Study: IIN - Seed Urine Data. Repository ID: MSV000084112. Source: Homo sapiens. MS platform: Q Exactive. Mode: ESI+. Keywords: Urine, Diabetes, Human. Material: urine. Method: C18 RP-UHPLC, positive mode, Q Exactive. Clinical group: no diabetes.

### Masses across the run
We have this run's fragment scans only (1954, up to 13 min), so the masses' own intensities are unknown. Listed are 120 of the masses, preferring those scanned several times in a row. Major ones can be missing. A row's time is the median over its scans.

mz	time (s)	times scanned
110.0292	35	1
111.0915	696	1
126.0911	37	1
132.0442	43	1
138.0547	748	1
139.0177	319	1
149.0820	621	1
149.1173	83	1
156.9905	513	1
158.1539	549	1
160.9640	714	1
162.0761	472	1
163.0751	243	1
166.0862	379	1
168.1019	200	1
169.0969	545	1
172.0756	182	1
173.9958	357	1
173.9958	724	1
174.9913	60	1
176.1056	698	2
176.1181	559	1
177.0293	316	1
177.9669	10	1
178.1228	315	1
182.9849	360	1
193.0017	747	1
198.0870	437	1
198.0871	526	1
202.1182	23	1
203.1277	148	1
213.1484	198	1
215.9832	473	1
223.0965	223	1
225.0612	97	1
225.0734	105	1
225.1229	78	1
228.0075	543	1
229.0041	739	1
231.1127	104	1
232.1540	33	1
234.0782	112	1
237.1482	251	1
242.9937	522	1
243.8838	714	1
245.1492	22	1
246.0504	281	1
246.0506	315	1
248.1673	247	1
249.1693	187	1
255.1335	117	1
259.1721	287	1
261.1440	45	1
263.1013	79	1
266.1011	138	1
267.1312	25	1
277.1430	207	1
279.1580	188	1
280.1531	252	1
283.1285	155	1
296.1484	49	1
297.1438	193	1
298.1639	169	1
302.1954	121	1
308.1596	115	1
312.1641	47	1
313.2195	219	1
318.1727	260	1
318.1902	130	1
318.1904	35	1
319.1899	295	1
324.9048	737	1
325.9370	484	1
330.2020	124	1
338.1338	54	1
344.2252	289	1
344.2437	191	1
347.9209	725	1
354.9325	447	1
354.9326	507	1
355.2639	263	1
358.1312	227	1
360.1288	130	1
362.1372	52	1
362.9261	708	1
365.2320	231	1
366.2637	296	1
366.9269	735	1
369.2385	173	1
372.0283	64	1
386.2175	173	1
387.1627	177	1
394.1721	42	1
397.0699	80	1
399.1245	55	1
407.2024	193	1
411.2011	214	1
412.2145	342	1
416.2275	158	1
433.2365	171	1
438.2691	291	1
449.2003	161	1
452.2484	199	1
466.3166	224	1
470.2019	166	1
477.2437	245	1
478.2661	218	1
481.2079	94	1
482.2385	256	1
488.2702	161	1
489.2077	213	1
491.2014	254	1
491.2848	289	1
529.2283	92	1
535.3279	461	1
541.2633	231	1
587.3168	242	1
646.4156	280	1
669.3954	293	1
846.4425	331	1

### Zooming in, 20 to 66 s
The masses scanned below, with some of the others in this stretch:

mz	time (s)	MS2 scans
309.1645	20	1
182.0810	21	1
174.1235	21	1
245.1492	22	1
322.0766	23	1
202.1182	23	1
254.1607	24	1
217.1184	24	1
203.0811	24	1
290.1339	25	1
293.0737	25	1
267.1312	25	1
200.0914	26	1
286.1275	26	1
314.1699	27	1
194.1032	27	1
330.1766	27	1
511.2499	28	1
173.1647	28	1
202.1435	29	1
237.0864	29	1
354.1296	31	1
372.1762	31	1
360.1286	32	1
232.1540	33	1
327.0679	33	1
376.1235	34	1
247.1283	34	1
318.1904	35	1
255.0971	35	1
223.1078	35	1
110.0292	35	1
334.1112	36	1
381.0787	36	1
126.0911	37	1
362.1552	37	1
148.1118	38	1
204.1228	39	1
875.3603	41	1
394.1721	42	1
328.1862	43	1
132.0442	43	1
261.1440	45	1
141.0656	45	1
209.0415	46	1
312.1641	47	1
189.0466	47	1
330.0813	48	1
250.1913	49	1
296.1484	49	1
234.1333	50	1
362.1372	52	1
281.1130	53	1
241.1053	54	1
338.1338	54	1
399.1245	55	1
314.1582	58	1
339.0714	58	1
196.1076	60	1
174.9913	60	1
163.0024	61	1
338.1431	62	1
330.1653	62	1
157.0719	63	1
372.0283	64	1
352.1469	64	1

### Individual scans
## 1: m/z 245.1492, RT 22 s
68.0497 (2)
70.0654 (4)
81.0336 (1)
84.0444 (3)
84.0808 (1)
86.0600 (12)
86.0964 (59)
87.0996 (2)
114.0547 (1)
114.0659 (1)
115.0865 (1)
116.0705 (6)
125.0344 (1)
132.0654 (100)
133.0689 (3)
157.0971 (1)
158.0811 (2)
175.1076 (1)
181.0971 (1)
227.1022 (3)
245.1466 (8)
[M+H]+ of C11H20N2O4; a weak lead is CC(C)CC(N)C(=O)N1CC(O)CC1C(=O)O or something close to it. Class: Carboxylic acids and derivatives.
Annotated peaks:
- m/z 70.0654 C4H8N+ (loss of C7H13NO4)
- m/z 86.0600 C4H8NO+ (loss of C7H13NO3)
- m/z 86.0964 C5H12N+ (loss of C6H9NO4)
- m/z 116.0705 C5H10NO2+ (loss of C6H11NO2)
- m/z 132.0654 C5H10NO3+ (loss of C6H11NO)
- m/z 245.1466 C11H21N2O4+ precursor

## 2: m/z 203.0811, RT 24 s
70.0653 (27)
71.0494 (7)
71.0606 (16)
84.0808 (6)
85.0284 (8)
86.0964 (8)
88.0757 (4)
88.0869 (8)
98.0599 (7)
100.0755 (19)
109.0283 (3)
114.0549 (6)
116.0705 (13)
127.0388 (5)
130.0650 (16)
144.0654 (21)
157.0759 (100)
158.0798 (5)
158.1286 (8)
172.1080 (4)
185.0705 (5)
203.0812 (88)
Ion formula C11H11N2O2+; adduct and structure open.
Annotated peaks:
- m/z 71.0494 C4H7O+ (loss of C7H4N2O)
- m/z 71.0606 C3H7N2+ (loss of C8H4O2)
- m/z 85.0284 C4H5O2+ (loss of C7H6N2)
- m/z 98.0599 C5H8NO+ (loss of C6H3NO)
- m/z 114.0549 C5H8NO2+ (loss of C6H3N)
- m/z 130.0650 C9H8N+ (loss of C2H3NO2)
- m/z 157.0759 C10H9N2+ (loss of CH2O2)
- m/z 185.0705 C11H9N2O+ (loss of H2O)
- m/z 203.0812 C11H11N2O2+ precursor

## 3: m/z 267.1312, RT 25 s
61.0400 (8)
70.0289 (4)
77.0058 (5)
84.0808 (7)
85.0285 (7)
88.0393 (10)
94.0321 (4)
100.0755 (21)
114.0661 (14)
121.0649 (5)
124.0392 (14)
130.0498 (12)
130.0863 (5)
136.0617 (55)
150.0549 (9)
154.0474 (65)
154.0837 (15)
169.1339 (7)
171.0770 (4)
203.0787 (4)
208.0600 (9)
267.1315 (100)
Elutes with scan 1, and the two masses fit one molecule, C11H20N2O4, as [M+H]+ there and [M+Na]+ here. So this ion is probably C11H20N2NaO4+.
Annotated peaks:
- m/z 70.0289 C3H4NO+ (loss of C8H16NNaO3)
- m/z 84.0808 C5H10N+ (loss of C6H10NNaO4)
- m/z 85.0285 C4H5O2+ (loss of C7H15N2NaO2)
- m/z 88.0393 C3H6NO2+ (loss of C8H14NNaO2)
- m/z 100.0755 C5H10NO+ (loss of C6H10NNaO3)
- m/z 121.0649 C8H9O+
- m/z 124.0392 C6H6NO2+
- m/z 130.0498 C5H8NO3+ (loss of C6H12NNaO)
- m/z 130.0863 C6H12NO2+ (loss of C5H8NNaO2)
- m/z 150.0549 C8H8NO2+
- m/z 154.0474 C5H9NNaO3+ (loss of C6H11NO)
- m/z 154.0837 C6H13NNaO2+ (loss of C5H7NO2)
- m/z 169.1339 C9H17N2O+ (loss of C2H3NaO3)
- m/z 267.1315 C11H20N2NaO4+ precursor

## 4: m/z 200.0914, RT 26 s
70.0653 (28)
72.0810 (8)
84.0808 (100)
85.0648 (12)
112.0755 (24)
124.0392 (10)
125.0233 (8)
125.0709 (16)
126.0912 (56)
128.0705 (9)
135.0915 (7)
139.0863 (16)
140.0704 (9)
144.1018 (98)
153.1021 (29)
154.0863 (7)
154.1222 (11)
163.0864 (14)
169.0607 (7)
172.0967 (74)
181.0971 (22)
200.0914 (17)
Ion formula C9H14NO4+; adduct and structure open.
Ranked candidates for C9H13NO4 [M+H]+:
- 16% 1-(2-oxopropanoyl)piperidine-2-carboxylic acid, CC(=O)C(=O)N1CCCCC1C(=O)O
- 84% something else
Annotated peaks:
- m/z 70.0653 C4H8N+ (loss of C5H6O4)
- m/z 72.0810 C4H10N+ (loss of C5H4O4)
- m/z 84.0808 C5H10N+ (loss of C4H4O4)
- m/z 85.0648 C5H9O+ (loss of C4H5NO3)
- m/z 112.0755 C6H10NO+ (loss of C3H4O3)
- m/z 124.0392 C6H6NO2+ (loss of C3H8O2)
- m/z 125.0233 C6H5O3+ (loss of C3H9NO)
- m/z 126.0912 C7H12NO+ (loss of C2H2O3)
- m/z 128.0705 C6H10NO2+ (loss of C3H4O2)
- m/z 140.0704 C7H10NO2+ (loss of C2H4O2)
- m/z 144.1018 C7H14NO2+ (loss of C2O2)
- m/z 154.0863 C8H12NO2+ (loss of CH2O2)
- m/z 172.0967 C8H14NO3+ (loss of CO)
- m/z 200.0914 C9H14NO4+ precursor

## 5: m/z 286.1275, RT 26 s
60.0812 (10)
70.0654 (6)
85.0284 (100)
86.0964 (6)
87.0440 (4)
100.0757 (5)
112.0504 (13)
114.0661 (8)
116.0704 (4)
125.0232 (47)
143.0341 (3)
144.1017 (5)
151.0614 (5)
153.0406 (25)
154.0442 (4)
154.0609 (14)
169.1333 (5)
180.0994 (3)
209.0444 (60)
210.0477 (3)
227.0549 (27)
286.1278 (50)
Ion formula C13H20NO6+; adduct and structure open.
Annotated peaks:
- m/z 60.0812 C3H10N+
- m/z 70.0654 C4H8N+
- m/z 85.0284 C4H5O2+
- m/z 86.0964 C5H12N+
- m/z 87.0440 C4H7O2+ (loss of C9H13NO4)
- m/z 100.0757 C5H10NO+ (loss of C8H10O5)
- m/z 125.0232 C6H5O3+ (loss of C7H15NO3)
- m/z 144.1017 C7H14NO2+ (loss of C6H6O4)
- m/z 209.0444 C10H9O5+
- m/z 227.0549 C10H11O6+ (loss of C3H9N)
- m/z 286.1278 C13H20NO6+ precursor

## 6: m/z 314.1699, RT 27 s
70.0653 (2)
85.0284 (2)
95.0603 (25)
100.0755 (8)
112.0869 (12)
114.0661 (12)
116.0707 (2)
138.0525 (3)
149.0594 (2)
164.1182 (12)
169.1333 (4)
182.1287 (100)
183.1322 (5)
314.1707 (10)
Ion C14H24N3O5+, likely [M+H]+ of C14H23N3O5; structure open.
Annotated peaks:
- m/z 95.0603 C5H7N2+
- m/z 100.0755 C5H10NO+
- m/z 112.0869 C5H10N3+
- m/z 114.0661 C4H8N3O+
- m/z 164.1182 C9H14N3+ (loss of C5H10O5)
- m/z 182.1287 C9H16N3O+ (loss of C5H8O4)
- m/z 314.1707 C14H24N3O5+ precursor

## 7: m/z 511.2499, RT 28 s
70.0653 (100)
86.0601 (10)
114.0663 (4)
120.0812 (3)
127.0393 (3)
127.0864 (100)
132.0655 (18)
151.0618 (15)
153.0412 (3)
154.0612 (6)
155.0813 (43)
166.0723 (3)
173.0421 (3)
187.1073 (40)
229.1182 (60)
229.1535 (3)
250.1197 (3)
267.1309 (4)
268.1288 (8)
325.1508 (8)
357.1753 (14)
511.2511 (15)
Ion C22H35N6O8+, likely [M+H]+ of C22H34N6O8; structure open. Class: Polypeptides.
Ranked candidates for C22H34N6O8 [M+H]+:
- 11% CC(NC(=O)C1CCCN1C(=O)CN)C(=O)NCC(=O)N1CCCC1C(=O)N1CC(O)CC1C(=O)O (in silico)
- 89% something else
Annotated peaks:
- m/z 70.0653 C4H8N+
- m/z 86.0601 C4H8NO+
- m/z 127.0864 C6H11N2O+
- m/z 132.0655 C5H10NO3+
- m/z 151.0618 C6H7N4O+
- m/z 154.0612 C6H8N3O2+
- m/z 155.0813 C7H11N2O2+
- m/z 187.1073 C8H15N2O3+
- m/z 229.1182 C10H17N2O4+
- m/z 268.1288 C12H18N3O4+
- m/z 325.1508 C14H21N4O5+ (loss of C8H14N2O3)
- m/z 357.1753 C15H25N4O6+ (loss of C7H10N2O2)
- m/z 511.2511 C22H35N6O8+ precursor

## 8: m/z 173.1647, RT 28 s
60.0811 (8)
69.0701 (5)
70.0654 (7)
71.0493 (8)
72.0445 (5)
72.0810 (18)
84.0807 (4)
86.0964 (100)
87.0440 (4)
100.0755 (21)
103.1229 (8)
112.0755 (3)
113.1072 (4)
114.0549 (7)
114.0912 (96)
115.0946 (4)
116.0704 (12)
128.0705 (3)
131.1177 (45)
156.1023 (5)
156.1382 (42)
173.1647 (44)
Ion C9H21N2O+, likely [M+H]+ of C9H20N2O; structure open. Class: Carboximidic acids and derivatives.
Ranked candidates for C9H20N2O [M+H]+:
- 10% N-(5-aminopentyl)butanamide, CCCC(=O)NCCCCCN (in silico)
- 9% N-(5-aminopentyl)-2-methylpropanamide, CC(C)C(=O)NCCCCCN
- 81% something else
Annotated peaks:
- m/z 60.0811 C3H10N+ (loss of C6H11NO)
- m/z 69.0701 C5H9+ (loss of C4H12N2O)
- m/z 70.0654 C4H8N+ (loss of C5H13NO)
- m/z 71.0493 C4H7O+ (loss of C5H14N2)
- m/z 72.0445 C3H6NO+ (loss of C6H15N)
- m/z 72.0810 C4H10N+ (loss of C5H11NO)
- m/z 84.0807 C5H10N+ (loss of C4H11NO)
- m/z 86.0964 C5H12N+ (loss of C4H9NO)
- m/z 100.0755 C5H10NO+ (loss of C4H11N)
- m/z 103.1229 C5H15N2+ (loss of C4H6O)
- m/z 113.1072 C6H13N2+ (loss of C3H8O)
- m/z 114.0912 C6H12NO+ (loss of C3H9N)
- m/z 131.1177 C6H15N2O+ (loss of C3H6)
- m/z 156.1382 C9H18NO+ (loss of NH3)
- m/z 173.1647 C9H21N2O+ precursor

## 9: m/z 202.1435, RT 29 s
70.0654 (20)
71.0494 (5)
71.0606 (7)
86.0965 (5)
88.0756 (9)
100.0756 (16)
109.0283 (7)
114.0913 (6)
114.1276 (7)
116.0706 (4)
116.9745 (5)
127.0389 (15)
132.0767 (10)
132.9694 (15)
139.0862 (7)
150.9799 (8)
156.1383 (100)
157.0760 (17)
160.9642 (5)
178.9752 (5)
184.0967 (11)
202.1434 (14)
Ion C10H20NO3+, likely [M+H]+ of C10H19NO3; structure open. Class: Carboxylic acids and derivatives.
Annotated peaks:
- m/z 70.0654 C4H8N+ (loss of C6H12O3)
- m/z 71.0494 C4H7O+ (loss of C6H13NO2)
- m/z 86.0965 C5H12N+ (loss of C5H8O3)
- m/z 88.0756 C4H10NO+ (loss of C6H10O2)
- m/z 100.0756 C5H10NO+ (loss of C5H10O2)
- m/z 109.0283 C6H5O2+
- m/z 114.0913 C6H12NO+ (loss of C4H8O2)
- m/z 114.1276 C7H16N+ (loss of C3H4O3)
- m/z 116.0706 C5H10NO2+ (loss of C5H10O)
- m/z 156.1383 C9H18NO+ (loss of CH2O2)
- m/z 202.1434 C10H20NO3+ precursor

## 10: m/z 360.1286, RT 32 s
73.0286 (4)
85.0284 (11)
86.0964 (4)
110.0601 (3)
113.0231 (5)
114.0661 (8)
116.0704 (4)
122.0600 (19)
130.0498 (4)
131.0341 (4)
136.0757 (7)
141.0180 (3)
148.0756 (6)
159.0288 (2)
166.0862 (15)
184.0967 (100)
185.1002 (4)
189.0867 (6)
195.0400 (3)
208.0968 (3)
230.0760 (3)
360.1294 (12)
Ion C15H22NO9+, likely [M+H]+ of C15H21NO9; structure open.
Annotated peaks:
- m/z 85.0284 C4H5O2+
- m/z 113.0231 C5H5O3+
- m/z 116.0704 C5H10NO2+
- m/z 122.0600 C7H8NO+
- m/z 136.0757 C8H10NO+
- m/z 148.0756 C9H10NO+
- m/z 166.0862 C9H12NO2+ (loss of C6H10O7)
- m/z 184.0967 C9H14NO3+ (loss of C6H8O6)
- m/z 360.1294 C15H22NO9+ precursor

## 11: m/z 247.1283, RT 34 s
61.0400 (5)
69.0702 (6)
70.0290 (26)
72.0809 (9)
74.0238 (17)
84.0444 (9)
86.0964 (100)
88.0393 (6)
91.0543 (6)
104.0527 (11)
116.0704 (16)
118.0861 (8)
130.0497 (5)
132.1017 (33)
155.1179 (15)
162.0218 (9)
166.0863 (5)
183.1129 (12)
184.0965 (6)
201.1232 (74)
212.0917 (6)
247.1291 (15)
Ion C10H19N2O5+, likely [M+H]+ of C10H18N2O5; structure open.
Ranked candidates for C10H18N2O5 [M+H]+:
- 43% beta-Aspartylleucine, CC(C)CC(NC(=O)CC(N)C(=O)O)C(=O)O
- 3% Asp-Ile, CCC(C)C(NC(=O)C(N)CC(=O)O)C(=O)O
- 54% something else
Annotated peaks:
- m/z 69.0702 C5H9+ (loss of C5H10N2O5)
- m/z 70.0290 C3H4NO+ (loss of C7H15NO4)
- m/z 72.0809 C4H10N+ (loss of C6H9NO5)
- m/z 74.0238 C2H4NO2+ (loss of C8H15NO3)
- m/z 84.0444 C4H6NO+ (loss of C6H13NO4)
- m/z 86.0964 C5H12N+ (loss of C5H7NO5)
- m/z 88.0393 C3H6NO2+ (loss of C7H13NO3)
- m/z 91.0543 C7H7+
- m/z 116.0704 C5H10NO2+ (loss of C5H9NO3)
- m/z 118.0861 C5H12NO2+ (loss of C5H7NO3)
- m/z 130.0497 C5H8NO3+ (loss of C5H11NO2)
- m/z 132.1017 C6H14NO2+ (loss of C4H5NO3)
- m/z 155.1179 C8H15N2O+ (loss of C2H4O4)
- m/z 166.0863 C9H12NO2+
- m/z 183.1129 C9H15N2O2+ (loss of CH2O2 + H2O)
- m/z 184.0965 C9H14NO3+ (loss of CH5NO2)
- m/z 201.1232 C9H17N2O3+ (loss of CH2O2)
- m/z 212.0917 C10H14NO4+ (loss of H2O + NH3)
- m/z 247.1291 C10H19N2O5+ precursor

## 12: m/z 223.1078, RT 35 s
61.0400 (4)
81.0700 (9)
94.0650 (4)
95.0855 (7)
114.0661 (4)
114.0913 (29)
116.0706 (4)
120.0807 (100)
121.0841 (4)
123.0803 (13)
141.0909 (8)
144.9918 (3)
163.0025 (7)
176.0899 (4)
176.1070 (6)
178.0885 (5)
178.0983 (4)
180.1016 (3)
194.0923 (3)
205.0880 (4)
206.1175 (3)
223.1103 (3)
Ion C11H15N2O3+, likely [M+H]+ of C11H14N2O3; structure open. Class: Carboxylic acids and derivatives.
Annotated peaks:
- m/z 81.0700 C6H9+ (loss of C5H6N2O3)
- m/z 94.0650 C6H8N+ (loss of C5H7NO3)
- m/z 95.0855 C7H11+ (loss of C4H4N2O3)
- m/z 114.0913 C6H12NO+ (loss of C5H3NO2)
- m/z 120.0807 C8H10N+ (loss of C3H5NO3)
- m/z 123.0803 C8H11O+ (loss of C3H4N2O2)
- m/z 141.0909 C8H13O2+ (loss of C3H2N2O)

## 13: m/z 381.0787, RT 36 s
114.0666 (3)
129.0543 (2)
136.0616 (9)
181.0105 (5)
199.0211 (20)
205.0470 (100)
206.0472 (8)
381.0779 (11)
Tentative composition C15H18NaO10+.
Annotated peaks:
- m/z 181.0105 C6H6NaO5+
- m/z 199.0211 C6H8NaO6+ (loss of C9H10O4)
- m/z 205.0470 C9H10NaO4+ (loss of C6H8O6)
- m/z 381.0779 C15H18NaO10+ precursor

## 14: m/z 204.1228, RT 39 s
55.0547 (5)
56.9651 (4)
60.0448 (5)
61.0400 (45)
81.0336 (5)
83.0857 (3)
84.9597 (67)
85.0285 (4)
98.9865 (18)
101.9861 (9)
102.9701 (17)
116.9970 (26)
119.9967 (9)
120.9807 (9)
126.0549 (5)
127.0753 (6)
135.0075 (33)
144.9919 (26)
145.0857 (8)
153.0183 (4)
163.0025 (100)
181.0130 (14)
Tentative composition C9H18NO4+. This spectrum alone may not be enough to confirm it. Much of the strong signal is not assigned to this ion.

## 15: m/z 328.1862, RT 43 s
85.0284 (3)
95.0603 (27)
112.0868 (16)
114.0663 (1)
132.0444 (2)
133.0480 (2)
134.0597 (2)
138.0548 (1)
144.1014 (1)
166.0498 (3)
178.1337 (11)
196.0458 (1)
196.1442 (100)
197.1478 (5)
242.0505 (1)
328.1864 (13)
Ion C15H26N3O5+, likely [M+H]+ of C15H25N3O5; structure open.
Annotated peaks:
- m/z 95.0603 C5H7N2+
- m/z 112.0868 C5H10N3+
- m/z 178.1337 C10H16N3+ (loss of C5H10O5)
- m/z 196.1442 C10H18N3O+ (loss of C5H8O4)
- m/z 328.1864 C15H26N3O5+ precursor

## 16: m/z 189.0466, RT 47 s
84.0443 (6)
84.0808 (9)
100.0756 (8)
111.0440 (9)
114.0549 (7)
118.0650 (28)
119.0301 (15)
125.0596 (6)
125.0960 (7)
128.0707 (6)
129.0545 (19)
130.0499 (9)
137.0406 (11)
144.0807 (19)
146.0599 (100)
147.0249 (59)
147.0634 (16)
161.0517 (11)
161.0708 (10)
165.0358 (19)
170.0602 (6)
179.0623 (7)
Neutral losses: CO to 161.0517. By mass alone: 130.0499 C5H8NO3+, 129.0545 C6H9O3+, 128.0707 C6H10NO2+, 125.0596 C7H9O2+, 114.0549 C5H8NO2+, 111.0440 C6H7O2+. No confident formula. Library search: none.

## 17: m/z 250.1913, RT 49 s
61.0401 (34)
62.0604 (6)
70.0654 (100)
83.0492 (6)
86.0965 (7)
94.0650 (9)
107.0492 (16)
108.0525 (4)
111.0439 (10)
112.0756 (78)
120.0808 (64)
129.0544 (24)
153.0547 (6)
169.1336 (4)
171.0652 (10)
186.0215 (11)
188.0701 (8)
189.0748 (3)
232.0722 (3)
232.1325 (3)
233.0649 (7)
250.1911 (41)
By mass alone: 120.0808 C8H10N+, 112.0756 C6H10NO+, 107.0492 C7H7O+, 94.0650 C6H8N+, 86.0965 C5H12N+, 83.0492 C5H7O+, 70.0654 C4H8N+, 62.0604 C2H8NO+. Possible markers: 120.0808 (phenylalanine immonium), 70.0654 (proline immonium). Formula candidates: C14H24N3O+ 0.47. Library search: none.

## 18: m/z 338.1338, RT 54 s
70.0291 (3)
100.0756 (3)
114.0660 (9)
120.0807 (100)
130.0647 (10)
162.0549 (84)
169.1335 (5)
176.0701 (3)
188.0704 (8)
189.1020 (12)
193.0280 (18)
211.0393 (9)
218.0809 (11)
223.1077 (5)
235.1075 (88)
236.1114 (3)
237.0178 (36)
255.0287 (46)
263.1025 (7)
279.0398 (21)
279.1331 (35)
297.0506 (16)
Ion C15H20N3O6+, likely [M+H]+ of C15H19N3O6; structure open.
Ranked candidates for C15H19N3O6 [M+H]+:
- 9% Asp-Phe-Gly, NC(CC(=O)O)C(=O)NC(Cc1ccccc1)C(=O)NCC(=O)O
- 4% NC(CC(=O)NC(Cc1ccccc1)C(=O)NCC(=O)O)C(=O)O (in silico)
- 87% something else
Annotated peaks:
- m/z 114.0660 C4H8N3O+
- m/z 120.0807 C8H10N+
- m/z 130.0647 C9H8N+
- m/z 162.0549 C9H8NO2+ (loss of C6H12N2O4)
- m/z 169.1335 C9H17N2O+ (loss of C6H3NO5)
- m/z 188.0704 C11H10NO2+ (loss of C4H10N2O4)
- m/z 189.1020 C11H13N2O+ (loss of C4H7NO5)
- m/z 211.0393 C13H7O3+
- m/z 218.0809 C12H12NO3+ (loss of C3H8N2O3)
- m/z 223.1077 C11H15N2O3+ (loss of C4H5NO3)
- m/z 235.1075 C12H15N2O3+ (loss of C3H5NO3)
- m/z 263.1025 C13H15N2O4+ (loss of C2H5NO2)
- m/z 279.1331 C14H19N2O4+ (loss of CHNO2)

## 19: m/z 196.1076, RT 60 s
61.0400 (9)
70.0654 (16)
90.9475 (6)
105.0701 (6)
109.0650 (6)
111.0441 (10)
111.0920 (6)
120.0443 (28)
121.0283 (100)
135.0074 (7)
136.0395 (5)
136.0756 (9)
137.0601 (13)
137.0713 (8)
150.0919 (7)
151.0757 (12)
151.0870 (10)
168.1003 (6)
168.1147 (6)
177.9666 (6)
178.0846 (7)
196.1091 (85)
Tentative composition C9H14N3O2+.
Annotated peaks:
- m/z 70.0654 C4H8N+ (loss of C5H6N2O2)
- m/z 105.0701 C8H9+ (loss of CH5N3O2)
- m/z 109.0650 C7H9O+ (loss of C2H5N3O)
- m/z 111.0441 C6H7O2+ (loss of C3H7N3)
- m/z 111.0920 C6H11N2+ (loss of C3H3NO2)
- m/z 120.0443 C7H6NO+ (loss of C2H8N2O)
- m/z 121.0283 C7H5O2+ (loss of C2H9N3)
- m/z 136.0395 C7H6NO2+ (loss of C2H8N2)
- m/z 136.0756 C8H10NO+ (loss of CH4N2O)
- m/z 137.0601 C8H9O2+ (loss of CH5N3)
- m/z 137.0713 C7H9N2O+ (loss of C2H5NO)
- m/z 151.0870 C8H11N2O+ (loss of CH3NO)
- m/z 196.1091 C9H14N3O2+ precursor

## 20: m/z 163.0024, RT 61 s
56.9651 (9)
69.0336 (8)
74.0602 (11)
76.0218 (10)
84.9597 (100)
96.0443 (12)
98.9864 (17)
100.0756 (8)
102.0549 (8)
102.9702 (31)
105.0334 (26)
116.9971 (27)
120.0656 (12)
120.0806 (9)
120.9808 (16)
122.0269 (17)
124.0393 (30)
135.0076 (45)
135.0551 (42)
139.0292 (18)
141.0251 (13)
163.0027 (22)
Probably not a sample metabolite as such: calcium adduct ion, CaC3H6N3ONa+.

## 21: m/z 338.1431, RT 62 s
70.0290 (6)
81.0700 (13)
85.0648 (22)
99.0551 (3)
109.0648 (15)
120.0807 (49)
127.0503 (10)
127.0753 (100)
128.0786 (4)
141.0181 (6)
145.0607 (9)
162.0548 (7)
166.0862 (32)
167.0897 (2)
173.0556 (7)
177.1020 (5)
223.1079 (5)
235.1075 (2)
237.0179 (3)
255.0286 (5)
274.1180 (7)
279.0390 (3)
Ion formula C13H24NO9+; adduct and structure open.
Annotated peaks:
- m/z 81.0700 C6H9+
- m/z 85.0648 C5H9O+
- m/z 109.0648 C7H9O+
- m/z 127.0753 C7H11O2+
- m/z 141.0181 C6H5O4+
- m/z 162.0548 C9H8NO2+
- m/z 166.0862 C9H12NO2+

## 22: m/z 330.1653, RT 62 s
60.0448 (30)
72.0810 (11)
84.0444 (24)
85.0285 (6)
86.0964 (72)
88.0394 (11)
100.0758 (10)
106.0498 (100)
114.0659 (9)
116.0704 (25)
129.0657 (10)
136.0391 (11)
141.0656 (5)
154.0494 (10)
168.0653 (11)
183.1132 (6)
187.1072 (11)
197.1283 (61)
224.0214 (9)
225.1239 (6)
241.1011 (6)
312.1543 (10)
Ion formula C14H24N3O6+; adduct and structure open.
Annotated peaks:
- m/z 60.0448 C2H6NO+
- m/z 72.0810 C4H10N+
- m/z 84.0444 C4H6NO+
- m/z 85.0285 C4H5O2+
- m/z 86.0964 C5H12N+
- m/z 88.0394 C3H6NO2+
- m/z 100.0758 C5H10NO+
- m/z 106.0498 C3H8NO3+
- m/z 114.0659 C4H8N3O+
- m/z 116.0704 C5H10NO2+
- m/z 129.0657 C5H9N2O2+
- m/z 136.0391 C7H6NO2+ (loss of C7H18N2O4)
- m/z 141.0656 C6H9N2O2+ (loss of C8H15NO4)
- m/z 154.0494 C7H8NO3+ (loss of C7H16N2O3)
- m/z 168.0653 C8H10NO3+ (loss of C6H14N2O3)
- m/z 183.1132 C9H15N2O2+ (loss of C5H9NO4)
- m/z 187.1072 C8H15N2O3+ (loss of C6H9NO3)
- m/z 197.1283 C10H17N2O2+ (loss of C4H7NO4)
- m/z 225.1239 C11H17N2O3+ (loss of C3H7NO3)
- m/z 312.1543 C14H22N3O5+ (loss of H2O)

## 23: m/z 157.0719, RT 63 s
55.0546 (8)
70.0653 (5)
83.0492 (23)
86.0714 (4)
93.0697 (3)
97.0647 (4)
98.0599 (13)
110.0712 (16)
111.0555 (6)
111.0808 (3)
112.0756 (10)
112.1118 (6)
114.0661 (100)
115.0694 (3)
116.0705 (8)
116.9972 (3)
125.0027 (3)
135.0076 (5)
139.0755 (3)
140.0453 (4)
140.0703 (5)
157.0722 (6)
Ion formula C5H9N4O2+; adduct and structure open.
Annotated peaks:
- m/z 70.0653 C4H8N+ (loss of CHN3O2)
- m/z 86.0714 C3H8N3+ (loss of C2HNO2)
- m/z 114.0661 C4H8N3O+ (loss of HNCO)
- m/z 140.0453 C5H6N3O2+ (loss of NH3)
- m/z 157.0722 C5H9N4O2+ precursor

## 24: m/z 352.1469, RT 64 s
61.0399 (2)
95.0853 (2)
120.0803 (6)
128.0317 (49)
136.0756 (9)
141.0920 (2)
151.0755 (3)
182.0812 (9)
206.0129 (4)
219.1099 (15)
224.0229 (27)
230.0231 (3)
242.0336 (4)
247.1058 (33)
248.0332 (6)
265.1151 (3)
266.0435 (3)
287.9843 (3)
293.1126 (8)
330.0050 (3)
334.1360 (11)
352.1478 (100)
Ion C14H23N3NaO6+, likely [M+Na]+ of C14H23N3O6; structure open.
Annotated peaks:
- m/z 95.0853 C7H11+
- m/z 120.0803 C8H10N+
- m/z 128.0317 C3H7NNaO3+
- m/z 136.0756 C8H10NO+
- m/z 151.0755 C9H11O2+
- m/z 182.0812 C9H12NO3+ (loss of C5H11N2NaO3)
- m/z 219.1099 C10H16N2NaO2+ (loss of C4H7NO4)
- m/z 247.1058 C11H16N2NaO3+ (loss of C3H7NO3)
- m/z 265.1151 C11H18N2NaO4+ (loss of C3H5NO2)
- m/z 293.1126 C14H17N2O5+
- m/z 334.1360 C14H21N3NaO5+ (loss of H2O)
- m/z 352.1478 C14H23N3NaO6+ precursor

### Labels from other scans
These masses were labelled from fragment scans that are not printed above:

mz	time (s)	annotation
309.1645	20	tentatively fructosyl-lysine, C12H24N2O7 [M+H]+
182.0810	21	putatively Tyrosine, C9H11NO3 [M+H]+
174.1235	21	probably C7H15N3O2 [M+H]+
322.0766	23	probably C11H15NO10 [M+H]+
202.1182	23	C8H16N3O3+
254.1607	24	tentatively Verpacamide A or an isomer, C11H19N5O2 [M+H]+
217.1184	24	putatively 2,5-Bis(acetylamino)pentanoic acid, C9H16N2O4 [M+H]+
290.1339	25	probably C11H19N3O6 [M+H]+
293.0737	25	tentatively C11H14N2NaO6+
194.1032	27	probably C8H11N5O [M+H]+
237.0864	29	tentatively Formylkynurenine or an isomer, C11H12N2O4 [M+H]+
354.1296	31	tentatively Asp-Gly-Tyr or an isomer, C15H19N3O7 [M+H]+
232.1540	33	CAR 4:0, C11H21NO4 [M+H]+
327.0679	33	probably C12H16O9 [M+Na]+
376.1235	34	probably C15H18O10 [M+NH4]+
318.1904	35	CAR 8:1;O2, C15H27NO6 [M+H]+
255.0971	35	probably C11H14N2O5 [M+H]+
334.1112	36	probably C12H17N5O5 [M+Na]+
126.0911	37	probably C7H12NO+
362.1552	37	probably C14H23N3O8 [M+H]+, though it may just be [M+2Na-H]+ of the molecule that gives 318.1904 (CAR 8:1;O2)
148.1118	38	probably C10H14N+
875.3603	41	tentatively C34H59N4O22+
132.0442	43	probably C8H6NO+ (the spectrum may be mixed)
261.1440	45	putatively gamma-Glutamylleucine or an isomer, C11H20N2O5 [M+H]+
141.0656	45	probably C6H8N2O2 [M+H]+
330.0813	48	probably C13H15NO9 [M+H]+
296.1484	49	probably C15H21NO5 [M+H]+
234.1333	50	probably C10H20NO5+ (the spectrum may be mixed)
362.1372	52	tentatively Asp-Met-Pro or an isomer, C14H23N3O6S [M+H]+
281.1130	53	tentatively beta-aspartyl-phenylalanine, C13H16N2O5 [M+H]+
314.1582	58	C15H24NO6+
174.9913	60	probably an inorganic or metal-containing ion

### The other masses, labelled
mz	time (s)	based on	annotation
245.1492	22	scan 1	tentatively CC(C)CC(N)C(=O)N1CC(O)CC1C(=O)O or an isomer, C11H20N2O4 [M+H]+
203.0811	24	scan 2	C11H11N2O2+
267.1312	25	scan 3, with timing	probably [M+Na]+ of the molecule that gives 245.1492 (tentatively CC(C)CC(N)C(=O)N1CC(O)CC1C(=O)O or an isomer)
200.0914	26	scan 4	C9H14NO4+
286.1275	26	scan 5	C13H20NO6+
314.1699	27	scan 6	probably C14H23N3O5 [M+H]+
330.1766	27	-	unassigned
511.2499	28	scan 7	probably C22H34N6O8 [M+H]+
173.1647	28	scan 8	probably C9H20N2O [M+H]+
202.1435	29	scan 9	probably C10H19NO3 [M+H]+
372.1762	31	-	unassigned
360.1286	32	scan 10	probably C15H21NO9 [M+H]+
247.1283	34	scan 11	probably C10H18N2O5 [M+H]+
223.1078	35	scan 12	probably C11H14N2O3 [M+H]+
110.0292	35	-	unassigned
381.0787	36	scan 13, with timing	probably [M+Na]+ of the molecule that gives 376.1235 (C15H18O10)
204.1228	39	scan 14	tentatively C9H18NO4+ (the spectrum may be mixed)
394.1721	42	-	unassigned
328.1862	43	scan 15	probably C15H25N3O5 [M+H]+
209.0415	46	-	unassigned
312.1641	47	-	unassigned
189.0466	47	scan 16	unassigned
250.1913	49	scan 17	unassigned
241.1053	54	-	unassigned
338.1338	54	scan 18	probably C15H19N3O6 [M+H]+
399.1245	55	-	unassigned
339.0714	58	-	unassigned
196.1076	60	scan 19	tentatively C9H14N3O2+
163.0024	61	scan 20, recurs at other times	probably a calcium adduct ion (perhaps background, or a peak's tail)
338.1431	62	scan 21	C13H24NO9+
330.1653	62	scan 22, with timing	probably [M+H]+ of the molecule that gives 352.1469 (C14H23N3O6)
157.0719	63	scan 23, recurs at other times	C5H9N4O2+ (perhaps background, or a peak's tail)
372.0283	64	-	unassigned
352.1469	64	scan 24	probably C14H23N3O6 [M+Na]+

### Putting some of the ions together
- At 22 s, 2 masses probably come from one molecule, tentatively CC(C)CC(N)C(=O)N1CC(O)CC1C(=O)O or an isomer (C11H20N2O4): 245.1492 [M+H]+ and 267.1312 [M+Na]+.
- At 34 s, 2 masses probably come from one molecule, C15H18O10: 376.1235 [M+NH4]+ and 381.0787 [M+Na]+.
- At 64 s, 2 masses probably come from one molecule, C14H23N3O6: 352.1469 [M+Na]+ and 330.1653 [M+H]+.